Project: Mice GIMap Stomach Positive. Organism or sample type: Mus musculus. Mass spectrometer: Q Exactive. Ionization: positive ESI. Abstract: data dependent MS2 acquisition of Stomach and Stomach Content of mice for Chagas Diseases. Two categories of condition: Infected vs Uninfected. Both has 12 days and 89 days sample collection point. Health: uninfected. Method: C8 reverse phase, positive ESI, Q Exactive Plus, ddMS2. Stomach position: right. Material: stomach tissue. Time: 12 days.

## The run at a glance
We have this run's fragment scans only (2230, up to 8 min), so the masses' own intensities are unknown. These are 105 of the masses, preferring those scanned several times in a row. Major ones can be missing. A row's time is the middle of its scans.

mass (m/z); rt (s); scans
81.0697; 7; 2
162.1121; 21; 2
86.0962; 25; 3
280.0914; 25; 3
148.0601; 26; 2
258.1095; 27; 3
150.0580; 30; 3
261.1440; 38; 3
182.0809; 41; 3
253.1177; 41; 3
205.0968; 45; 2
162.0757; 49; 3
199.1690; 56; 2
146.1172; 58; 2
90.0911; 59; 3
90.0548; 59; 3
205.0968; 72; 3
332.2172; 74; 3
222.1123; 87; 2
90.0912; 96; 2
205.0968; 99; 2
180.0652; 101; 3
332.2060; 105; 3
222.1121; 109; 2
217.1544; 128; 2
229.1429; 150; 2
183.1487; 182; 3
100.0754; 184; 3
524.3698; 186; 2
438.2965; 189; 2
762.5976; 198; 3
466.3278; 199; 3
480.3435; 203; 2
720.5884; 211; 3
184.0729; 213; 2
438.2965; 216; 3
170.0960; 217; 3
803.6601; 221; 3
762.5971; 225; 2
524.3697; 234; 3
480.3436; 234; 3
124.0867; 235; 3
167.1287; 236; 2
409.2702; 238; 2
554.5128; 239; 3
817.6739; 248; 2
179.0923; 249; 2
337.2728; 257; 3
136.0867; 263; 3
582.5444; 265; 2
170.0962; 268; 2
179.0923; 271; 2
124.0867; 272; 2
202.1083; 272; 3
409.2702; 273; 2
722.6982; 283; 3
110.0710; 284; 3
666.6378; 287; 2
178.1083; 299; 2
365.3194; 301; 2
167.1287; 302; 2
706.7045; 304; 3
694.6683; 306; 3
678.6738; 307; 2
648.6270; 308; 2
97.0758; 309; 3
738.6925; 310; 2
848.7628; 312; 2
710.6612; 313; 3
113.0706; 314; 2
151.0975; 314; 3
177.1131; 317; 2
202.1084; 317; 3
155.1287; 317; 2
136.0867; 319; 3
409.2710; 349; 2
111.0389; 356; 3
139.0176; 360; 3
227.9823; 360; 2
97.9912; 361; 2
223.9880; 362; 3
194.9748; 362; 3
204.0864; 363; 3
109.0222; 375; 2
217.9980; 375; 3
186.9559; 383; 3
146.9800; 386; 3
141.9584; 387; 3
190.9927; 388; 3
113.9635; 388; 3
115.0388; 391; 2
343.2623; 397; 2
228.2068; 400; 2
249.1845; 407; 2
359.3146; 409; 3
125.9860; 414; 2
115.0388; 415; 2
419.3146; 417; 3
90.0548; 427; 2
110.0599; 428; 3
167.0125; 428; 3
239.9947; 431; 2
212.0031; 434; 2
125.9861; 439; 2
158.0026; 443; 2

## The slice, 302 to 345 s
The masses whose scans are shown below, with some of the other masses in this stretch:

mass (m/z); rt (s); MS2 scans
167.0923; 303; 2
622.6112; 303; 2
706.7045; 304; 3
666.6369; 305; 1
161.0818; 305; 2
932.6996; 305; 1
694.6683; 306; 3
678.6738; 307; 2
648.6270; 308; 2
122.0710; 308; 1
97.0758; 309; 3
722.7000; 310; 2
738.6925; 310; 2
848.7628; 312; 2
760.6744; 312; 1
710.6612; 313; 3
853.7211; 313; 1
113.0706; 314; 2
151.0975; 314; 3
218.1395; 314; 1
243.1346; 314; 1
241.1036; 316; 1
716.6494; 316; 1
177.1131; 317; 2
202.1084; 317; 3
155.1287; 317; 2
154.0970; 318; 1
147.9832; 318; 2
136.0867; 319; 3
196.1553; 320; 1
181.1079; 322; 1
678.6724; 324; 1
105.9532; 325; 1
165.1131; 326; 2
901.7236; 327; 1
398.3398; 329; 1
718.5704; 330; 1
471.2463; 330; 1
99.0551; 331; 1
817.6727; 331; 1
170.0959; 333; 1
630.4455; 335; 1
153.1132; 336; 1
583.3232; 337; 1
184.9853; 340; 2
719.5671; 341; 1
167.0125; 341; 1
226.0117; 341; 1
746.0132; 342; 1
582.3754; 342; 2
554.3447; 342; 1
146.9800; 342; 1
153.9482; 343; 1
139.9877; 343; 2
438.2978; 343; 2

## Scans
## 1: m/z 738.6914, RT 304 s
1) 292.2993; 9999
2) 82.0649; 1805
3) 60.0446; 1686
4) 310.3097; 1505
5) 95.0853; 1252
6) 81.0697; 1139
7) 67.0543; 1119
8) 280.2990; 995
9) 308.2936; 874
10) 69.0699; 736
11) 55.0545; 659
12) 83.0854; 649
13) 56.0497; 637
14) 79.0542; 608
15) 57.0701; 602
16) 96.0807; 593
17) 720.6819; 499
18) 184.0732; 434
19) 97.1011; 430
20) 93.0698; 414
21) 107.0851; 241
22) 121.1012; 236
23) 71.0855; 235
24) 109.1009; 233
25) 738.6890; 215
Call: Peaks explained: 310.3097 C20H40NO+, 292.2993 C20H38N+, 95.0853 C7H11+, 82.0649 C5H8N+, 81.0697 C6H9+, 60.0446 C2H6NO+. Tentatively the lipid Cer 46:1;O4 (C46H91NO5, [M+H]+). (p = 0.62)

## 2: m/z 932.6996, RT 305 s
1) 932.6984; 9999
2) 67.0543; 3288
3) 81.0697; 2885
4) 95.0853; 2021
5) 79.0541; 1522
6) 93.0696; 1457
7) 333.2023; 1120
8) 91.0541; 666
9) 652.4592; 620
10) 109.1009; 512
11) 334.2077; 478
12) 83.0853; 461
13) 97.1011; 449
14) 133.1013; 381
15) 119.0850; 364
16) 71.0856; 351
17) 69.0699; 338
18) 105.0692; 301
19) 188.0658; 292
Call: By mass alone: 95.0853 C7H11+, 93.0696 C7H9+, 81.0697 C6H9+, 79.0541 C6H7+, 67.0543 C5H7+.

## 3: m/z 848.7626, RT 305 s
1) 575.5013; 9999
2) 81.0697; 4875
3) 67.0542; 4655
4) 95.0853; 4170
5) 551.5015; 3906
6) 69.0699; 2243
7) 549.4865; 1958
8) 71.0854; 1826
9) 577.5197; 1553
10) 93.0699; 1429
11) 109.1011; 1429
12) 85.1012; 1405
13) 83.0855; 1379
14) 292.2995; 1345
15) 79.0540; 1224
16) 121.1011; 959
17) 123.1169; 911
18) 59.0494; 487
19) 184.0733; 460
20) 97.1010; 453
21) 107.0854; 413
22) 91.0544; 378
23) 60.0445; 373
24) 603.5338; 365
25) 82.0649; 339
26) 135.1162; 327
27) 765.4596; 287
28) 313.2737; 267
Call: By mass alone: 95.0853 C7H11+, 81.0697 C6H9+, 71.0854 C5H11+, 69.0699 C5H9+, 67.0542 C5H7+.

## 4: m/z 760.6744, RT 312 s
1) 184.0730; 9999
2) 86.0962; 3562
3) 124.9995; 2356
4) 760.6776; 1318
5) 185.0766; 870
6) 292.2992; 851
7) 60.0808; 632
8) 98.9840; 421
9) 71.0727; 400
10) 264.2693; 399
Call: Elutes with scan 1, and the two masses fit one molecule, C46H91NO5, as [M+H]+ there and [M+Na]+ here. Going by this scan only: By mass alone: 86.0962 C5H12N+, 60.0808 C3H10N+.

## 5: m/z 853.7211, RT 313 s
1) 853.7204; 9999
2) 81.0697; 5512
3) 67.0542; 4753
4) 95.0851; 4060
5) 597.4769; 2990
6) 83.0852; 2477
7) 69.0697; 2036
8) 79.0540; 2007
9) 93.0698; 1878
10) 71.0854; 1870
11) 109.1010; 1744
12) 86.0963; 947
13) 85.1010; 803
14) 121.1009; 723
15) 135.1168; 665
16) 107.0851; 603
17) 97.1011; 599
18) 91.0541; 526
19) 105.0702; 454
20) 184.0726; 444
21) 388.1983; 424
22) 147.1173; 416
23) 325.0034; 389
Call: By mass alone: 95.0851 C7H11+, 83.0852 C6H11+, 81.0697 C6H9+, 69.0697 C5H9+, 67.0542 C5H7+.

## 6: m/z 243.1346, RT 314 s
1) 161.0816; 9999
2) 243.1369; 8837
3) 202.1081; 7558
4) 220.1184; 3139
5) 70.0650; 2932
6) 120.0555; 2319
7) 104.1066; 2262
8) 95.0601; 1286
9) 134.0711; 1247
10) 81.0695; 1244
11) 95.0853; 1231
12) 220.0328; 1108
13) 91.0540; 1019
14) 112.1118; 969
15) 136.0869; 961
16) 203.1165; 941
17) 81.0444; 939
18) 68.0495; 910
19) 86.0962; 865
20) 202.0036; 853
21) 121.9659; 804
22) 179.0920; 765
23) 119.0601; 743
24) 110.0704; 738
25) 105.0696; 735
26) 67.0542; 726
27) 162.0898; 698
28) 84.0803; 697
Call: By mass alone: 161.0816 C8H9N4+, 120.0555 C6H6N3+, 104.1066 C5H14NO+, 95.0601 C5H7N2+, 70.0650 C4H8N+. Possible markers: 104.1066 (choline), 70.0650 (proline immonium).

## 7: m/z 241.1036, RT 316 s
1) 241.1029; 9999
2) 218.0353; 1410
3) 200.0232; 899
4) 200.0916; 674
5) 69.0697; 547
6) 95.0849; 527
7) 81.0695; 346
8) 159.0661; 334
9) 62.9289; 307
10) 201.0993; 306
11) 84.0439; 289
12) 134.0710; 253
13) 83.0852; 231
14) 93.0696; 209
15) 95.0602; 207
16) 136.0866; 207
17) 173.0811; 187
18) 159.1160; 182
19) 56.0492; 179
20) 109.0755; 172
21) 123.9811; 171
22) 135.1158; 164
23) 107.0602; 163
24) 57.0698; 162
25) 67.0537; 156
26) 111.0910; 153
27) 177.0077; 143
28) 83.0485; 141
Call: By mass alone: 95.0849 C7H11+, 84.0439 C4H6NO+, 83.0852 C6H11+, 81.0695 C6H9+, 69.0697 C5H9+. Possible markers: 84.0439 (glutamate or glutamine fragment).

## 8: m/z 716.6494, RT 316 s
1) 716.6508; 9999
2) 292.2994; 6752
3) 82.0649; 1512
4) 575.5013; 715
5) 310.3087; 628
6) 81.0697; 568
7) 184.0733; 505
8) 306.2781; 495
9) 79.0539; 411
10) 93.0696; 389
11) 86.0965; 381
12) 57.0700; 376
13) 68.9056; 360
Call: Probably Cer 44:1;O3, C44H87NO4, as [M+Na]+. Another ion of the same compound would help confirm this. (p = 0.87)

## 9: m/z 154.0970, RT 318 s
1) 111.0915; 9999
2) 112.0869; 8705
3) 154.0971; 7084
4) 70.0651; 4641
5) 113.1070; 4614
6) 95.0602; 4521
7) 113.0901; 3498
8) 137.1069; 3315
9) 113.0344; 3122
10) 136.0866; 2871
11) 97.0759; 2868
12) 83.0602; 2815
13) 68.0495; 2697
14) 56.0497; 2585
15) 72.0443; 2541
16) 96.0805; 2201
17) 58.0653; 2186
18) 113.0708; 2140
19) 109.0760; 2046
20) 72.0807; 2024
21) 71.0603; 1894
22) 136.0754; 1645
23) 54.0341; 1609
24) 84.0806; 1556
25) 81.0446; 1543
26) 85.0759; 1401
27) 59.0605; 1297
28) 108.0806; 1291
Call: Mass differences fit H2O to 136.0866, C2H2O to 112.0869, HNCO to 111.0915, CH3NO to 109.0760. Fragment formulas: 136.0866 C7H10N3+, 112.0869 C5H10N3+, 111.0915 C6H11N2+, 97.0759 C5H9N2+, 95.0602 C5H7N2+, 70.0651 C4H8N+. Likely formula C7H11N3O ([M+H]+, ion C7H12N3O+). (p = 0.87).
Chance of each structure for C7H11N3O [M+H]+:
- 37% N-Acetylhistamine, CC(=O)NCCc1c[nH]cn1
- 63% something else

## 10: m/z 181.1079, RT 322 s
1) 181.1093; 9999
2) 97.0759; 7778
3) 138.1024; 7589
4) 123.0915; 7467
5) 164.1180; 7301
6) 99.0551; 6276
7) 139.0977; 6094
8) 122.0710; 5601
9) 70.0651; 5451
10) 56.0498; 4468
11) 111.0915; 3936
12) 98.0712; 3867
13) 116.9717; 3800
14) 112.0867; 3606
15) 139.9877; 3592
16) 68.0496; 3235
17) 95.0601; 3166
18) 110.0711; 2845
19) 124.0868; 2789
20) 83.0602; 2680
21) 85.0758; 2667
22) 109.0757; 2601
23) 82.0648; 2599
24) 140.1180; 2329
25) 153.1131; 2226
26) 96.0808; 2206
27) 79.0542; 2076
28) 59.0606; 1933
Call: Mass differences fit CO to 153.1131, C2H2O to 139.0977, HNCO to 138.1024. Assigned ions: 138.1024 C7H12N3+, 123.0915 C7H11N2+, 99.0551 C4H7N2O+, 97.0759 C5H9N2+. Likely formula C8H12N4O ([M+H]+, ion C8H13N4O+). (p = 0.82)

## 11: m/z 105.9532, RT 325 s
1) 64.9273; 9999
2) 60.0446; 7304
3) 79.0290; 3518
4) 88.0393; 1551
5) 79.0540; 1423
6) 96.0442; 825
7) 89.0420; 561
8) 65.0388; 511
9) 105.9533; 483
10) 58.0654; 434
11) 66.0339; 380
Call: Not annotated.

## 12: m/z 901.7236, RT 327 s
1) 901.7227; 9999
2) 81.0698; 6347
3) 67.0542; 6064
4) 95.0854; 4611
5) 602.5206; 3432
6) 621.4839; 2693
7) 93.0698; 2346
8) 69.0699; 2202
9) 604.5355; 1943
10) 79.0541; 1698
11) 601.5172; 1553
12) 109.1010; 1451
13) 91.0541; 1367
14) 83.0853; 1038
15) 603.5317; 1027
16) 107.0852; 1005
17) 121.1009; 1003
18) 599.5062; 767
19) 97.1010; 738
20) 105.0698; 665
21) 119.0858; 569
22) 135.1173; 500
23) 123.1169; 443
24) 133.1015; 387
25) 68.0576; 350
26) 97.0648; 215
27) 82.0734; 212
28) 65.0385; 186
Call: Assigned ions: 81.0698 C6H9+, 67.0542 C5H7+. Tentative composition C57H98NaO6+.

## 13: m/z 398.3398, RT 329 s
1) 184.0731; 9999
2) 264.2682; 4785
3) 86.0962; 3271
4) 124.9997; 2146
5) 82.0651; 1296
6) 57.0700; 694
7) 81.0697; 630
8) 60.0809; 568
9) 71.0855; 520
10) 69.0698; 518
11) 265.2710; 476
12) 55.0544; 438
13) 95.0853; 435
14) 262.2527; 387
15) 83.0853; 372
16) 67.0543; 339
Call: By mass alone: 86.0962 C5H12N+, 82.0651 C5H8N+, 81.0697 C6H9+, 60.0809 C3H10N+, 57.0700 C4H9+.

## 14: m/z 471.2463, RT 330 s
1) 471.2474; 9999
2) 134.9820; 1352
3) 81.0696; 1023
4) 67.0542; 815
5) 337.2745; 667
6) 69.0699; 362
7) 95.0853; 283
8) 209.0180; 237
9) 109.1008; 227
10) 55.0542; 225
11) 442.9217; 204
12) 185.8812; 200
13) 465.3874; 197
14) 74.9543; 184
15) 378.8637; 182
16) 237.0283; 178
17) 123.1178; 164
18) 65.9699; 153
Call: Assigned ions: 134.9820 CH5NaO4P+, 81.0696 C6H9+, 67.0542 C5H7+. Tentatively CCCCCC=CCC=CCCCCCCCC(=O)OCC(O)COP(=O)(O)OC or a related isomer (C22H41O7P, [M+Na]+). (p = 0.54) Likely class: Glycerophospholipids.

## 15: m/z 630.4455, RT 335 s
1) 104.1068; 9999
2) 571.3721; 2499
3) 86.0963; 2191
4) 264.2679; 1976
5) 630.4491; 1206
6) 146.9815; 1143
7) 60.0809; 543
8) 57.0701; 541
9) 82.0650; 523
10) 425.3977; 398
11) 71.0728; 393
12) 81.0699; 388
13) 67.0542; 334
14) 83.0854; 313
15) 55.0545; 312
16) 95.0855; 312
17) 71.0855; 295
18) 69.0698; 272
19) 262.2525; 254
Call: Mass differences fit C3H9N to 571.3721. Peaks explained: 571.3721 C29H57NaO7P+, 104.1068 C5H14NO+. Probably LPC 24:0, C32H66NO7P, as [M+Na]+. (p = 0.78)

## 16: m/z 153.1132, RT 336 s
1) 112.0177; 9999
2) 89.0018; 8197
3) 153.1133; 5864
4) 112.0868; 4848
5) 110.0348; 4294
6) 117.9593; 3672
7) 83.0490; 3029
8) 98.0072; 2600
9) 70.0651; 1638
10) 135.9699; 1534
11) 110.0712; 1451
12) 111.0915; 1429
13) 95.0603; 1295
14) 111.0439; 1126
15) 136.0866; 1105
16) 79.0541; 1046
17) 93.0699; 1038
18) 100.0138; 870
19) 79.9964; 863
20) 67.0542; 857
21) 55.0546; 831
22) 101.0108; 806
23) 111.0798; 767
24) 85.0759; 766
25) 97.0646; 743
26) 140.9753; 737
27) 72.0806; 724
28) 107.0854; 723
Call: Mass differences fit NH3 to 136.0866. Assigned product ions: 112.0868 C5H10N3+, 70.0651 C4H8N+. Tentative composition C7H13N4+.

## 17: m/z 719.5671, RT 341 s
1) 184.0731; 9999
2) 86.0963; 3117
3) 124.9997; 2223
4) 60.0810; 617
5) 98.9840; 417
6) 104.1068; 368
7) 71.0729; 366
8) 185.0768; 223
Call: Peaks explained: 184.0731 C5H15NO4P+, 124.9997 C2H6O4P+, 98.9840 H4O4P+, 86.0963 C5H12N+, 60.0810 C3H10N+. Likely formula C39H79N2O7P ([M+H]+, ion C39H80N2O7P+). (p = 0.87)

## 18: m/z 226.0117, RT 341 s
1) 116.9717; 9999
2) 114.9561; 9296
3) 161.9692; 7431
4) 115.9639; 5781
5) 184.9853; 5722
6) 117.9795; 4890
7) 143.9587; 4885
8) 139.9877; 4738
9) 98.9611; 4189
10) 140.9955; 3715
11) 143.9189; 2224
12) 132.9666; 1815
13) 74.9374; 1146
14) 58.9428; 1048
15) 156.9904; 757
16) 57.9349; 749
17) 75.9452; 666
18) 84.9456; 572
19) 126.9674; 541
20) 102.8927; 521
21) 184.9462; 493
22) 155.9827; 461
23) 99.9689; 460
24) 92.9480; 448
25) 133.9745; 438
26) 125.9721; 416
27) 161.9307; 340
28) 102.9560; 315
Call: Likely inorganic or metal-containing ion. (p = 0.80)

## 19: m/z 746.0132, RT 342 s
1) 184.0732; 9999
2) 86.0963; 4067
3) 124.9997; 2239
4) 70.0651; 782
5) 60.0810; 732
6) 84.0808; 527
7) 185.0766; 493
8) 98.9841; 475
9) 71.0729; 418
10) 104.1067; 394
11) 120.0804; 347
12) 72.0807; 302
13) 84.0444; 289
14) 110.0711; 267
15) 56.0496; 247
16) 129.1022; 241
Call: By mass alone: 86.0963 C5H12N+, 84.0808 C5H10N+, 70.0651 C4H8N+, 60.0810 C3H10N+.

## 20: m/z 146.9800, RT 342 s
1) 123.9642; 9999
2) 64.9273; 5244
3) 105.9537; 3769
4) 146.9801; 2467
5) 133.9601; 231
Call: Likely inorganic or metal-containing ion. (p = 0.80)

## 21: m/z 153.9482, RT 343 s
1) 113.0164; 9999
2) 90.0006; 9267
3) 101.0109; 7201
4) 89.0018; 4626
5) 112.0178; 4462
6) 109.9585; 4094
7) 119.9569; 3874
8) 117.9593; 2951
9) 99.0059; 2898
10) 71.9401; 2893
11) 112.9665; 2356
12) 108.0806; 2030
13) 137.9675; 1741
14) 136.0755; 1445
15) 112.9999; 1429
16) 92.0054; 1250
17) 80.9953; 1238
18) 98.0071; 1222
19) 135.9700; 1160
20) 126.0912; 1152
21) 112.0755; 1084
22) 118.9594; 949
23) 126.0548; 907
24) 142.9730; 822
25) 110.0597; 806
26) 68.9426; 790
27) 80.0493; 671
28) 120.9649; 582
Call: Mass differences fit CO2 to 109.9585.

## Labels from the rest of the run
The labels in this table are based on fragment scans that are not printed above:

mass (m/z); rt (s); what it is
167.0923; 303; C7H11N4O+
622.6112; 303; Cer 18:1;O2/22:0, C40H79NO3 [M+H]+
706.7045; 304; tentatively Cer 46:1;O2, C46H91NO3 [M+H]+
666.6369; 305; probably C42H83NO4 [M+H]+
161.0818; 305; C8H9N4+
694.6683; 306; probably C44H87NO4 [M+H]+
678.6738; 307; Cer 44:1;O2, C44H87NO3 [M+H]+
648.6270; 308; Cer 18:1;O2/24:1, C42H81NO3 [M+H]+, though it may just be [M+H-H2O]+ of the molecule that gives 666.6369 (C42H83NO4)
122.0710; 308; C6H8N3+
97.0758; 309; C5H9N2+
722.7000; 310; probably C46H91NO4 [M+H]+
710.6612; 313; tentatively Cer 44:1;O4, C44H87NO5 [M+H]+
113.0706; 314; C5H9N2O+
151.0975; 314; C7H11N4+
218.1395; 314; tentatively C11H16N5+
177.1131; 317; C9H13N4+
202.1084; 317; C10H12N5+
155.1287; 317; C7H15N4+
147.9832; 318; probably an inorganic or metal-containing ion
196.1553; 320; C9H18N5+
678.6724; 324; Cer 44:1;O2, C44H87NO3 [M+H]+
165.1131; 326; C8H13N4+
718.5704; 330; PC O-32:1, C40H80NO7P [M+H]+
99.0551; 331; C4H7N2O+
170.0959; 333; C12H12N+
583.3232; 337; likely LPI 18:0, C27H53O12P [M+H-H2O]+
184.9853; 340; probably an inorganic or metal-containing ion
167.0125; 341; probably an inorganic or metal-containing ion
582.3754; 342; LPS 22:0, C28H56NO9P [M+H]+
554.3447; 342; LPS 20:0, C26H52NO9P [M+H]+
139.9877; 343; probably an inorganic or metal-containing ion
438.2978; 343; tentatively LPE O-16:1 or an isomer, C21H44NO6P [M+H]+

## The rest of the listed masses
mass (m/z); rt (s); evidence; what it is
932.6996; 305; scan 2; no label
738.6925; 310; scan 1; tentatively Cer 46:1;O4, C46H91NO5 [M+H]+
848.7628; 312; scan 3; no label
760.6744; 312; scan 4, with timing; probably [M+Na]+ of the molecule that gives 738.6925 (tentatively Cer 46:1;O4)
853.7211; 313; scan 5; no label
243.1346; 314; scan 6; no label
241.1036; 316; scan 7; no label
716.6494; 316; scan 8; likely Cer 44:1;O3, C44H87NO4 [M+Na]+
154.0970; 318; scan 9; probably C7H11N3O [M+H]+
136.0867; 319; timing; probably [M+H-H2O]+ of the molecule that gives 154.0970 (C7H11N3O)
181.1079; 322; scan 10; probably C8H12N4O [M+H]+
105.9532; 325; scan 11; no label
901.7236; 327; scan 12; tentatively C57H98NaO6+
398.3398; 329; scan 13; no label
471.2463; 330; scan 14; tentatively CCCCCC=CCC=CCCCCCCCC(=O)OCC(O)COP(=O)(O)OC or an isomer, C22H41O7P [M+Na]+
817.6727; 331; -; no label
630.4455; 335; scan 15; likely LPC 24:0, C32H66NO7P [M+Na]+
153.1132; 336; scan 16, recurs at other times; tentatively C7H13N4+ (perhaps background, or a peak's tail)
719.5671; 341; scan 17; probably C39H79N2O7P [M+H]+
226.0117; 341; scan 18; probably an inorganic or metal-containing ion
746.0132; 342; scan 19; no label
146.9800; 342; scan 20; probably an inorganic or metal-containing ion
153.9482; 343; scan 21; no label

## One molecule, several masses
- At 310 s, 2 masses probably come from one molecule, tentatively Cer 46:1;O4 (C46H91NO5): 738.6925 [M+H]+ and 760.6744 [M+Na]+.
- At 318 s, 2 masses probably come from one molecule, C7H11N3O: 154.0970 [M+H]+ and 136.0867 [M+H-H2O]+.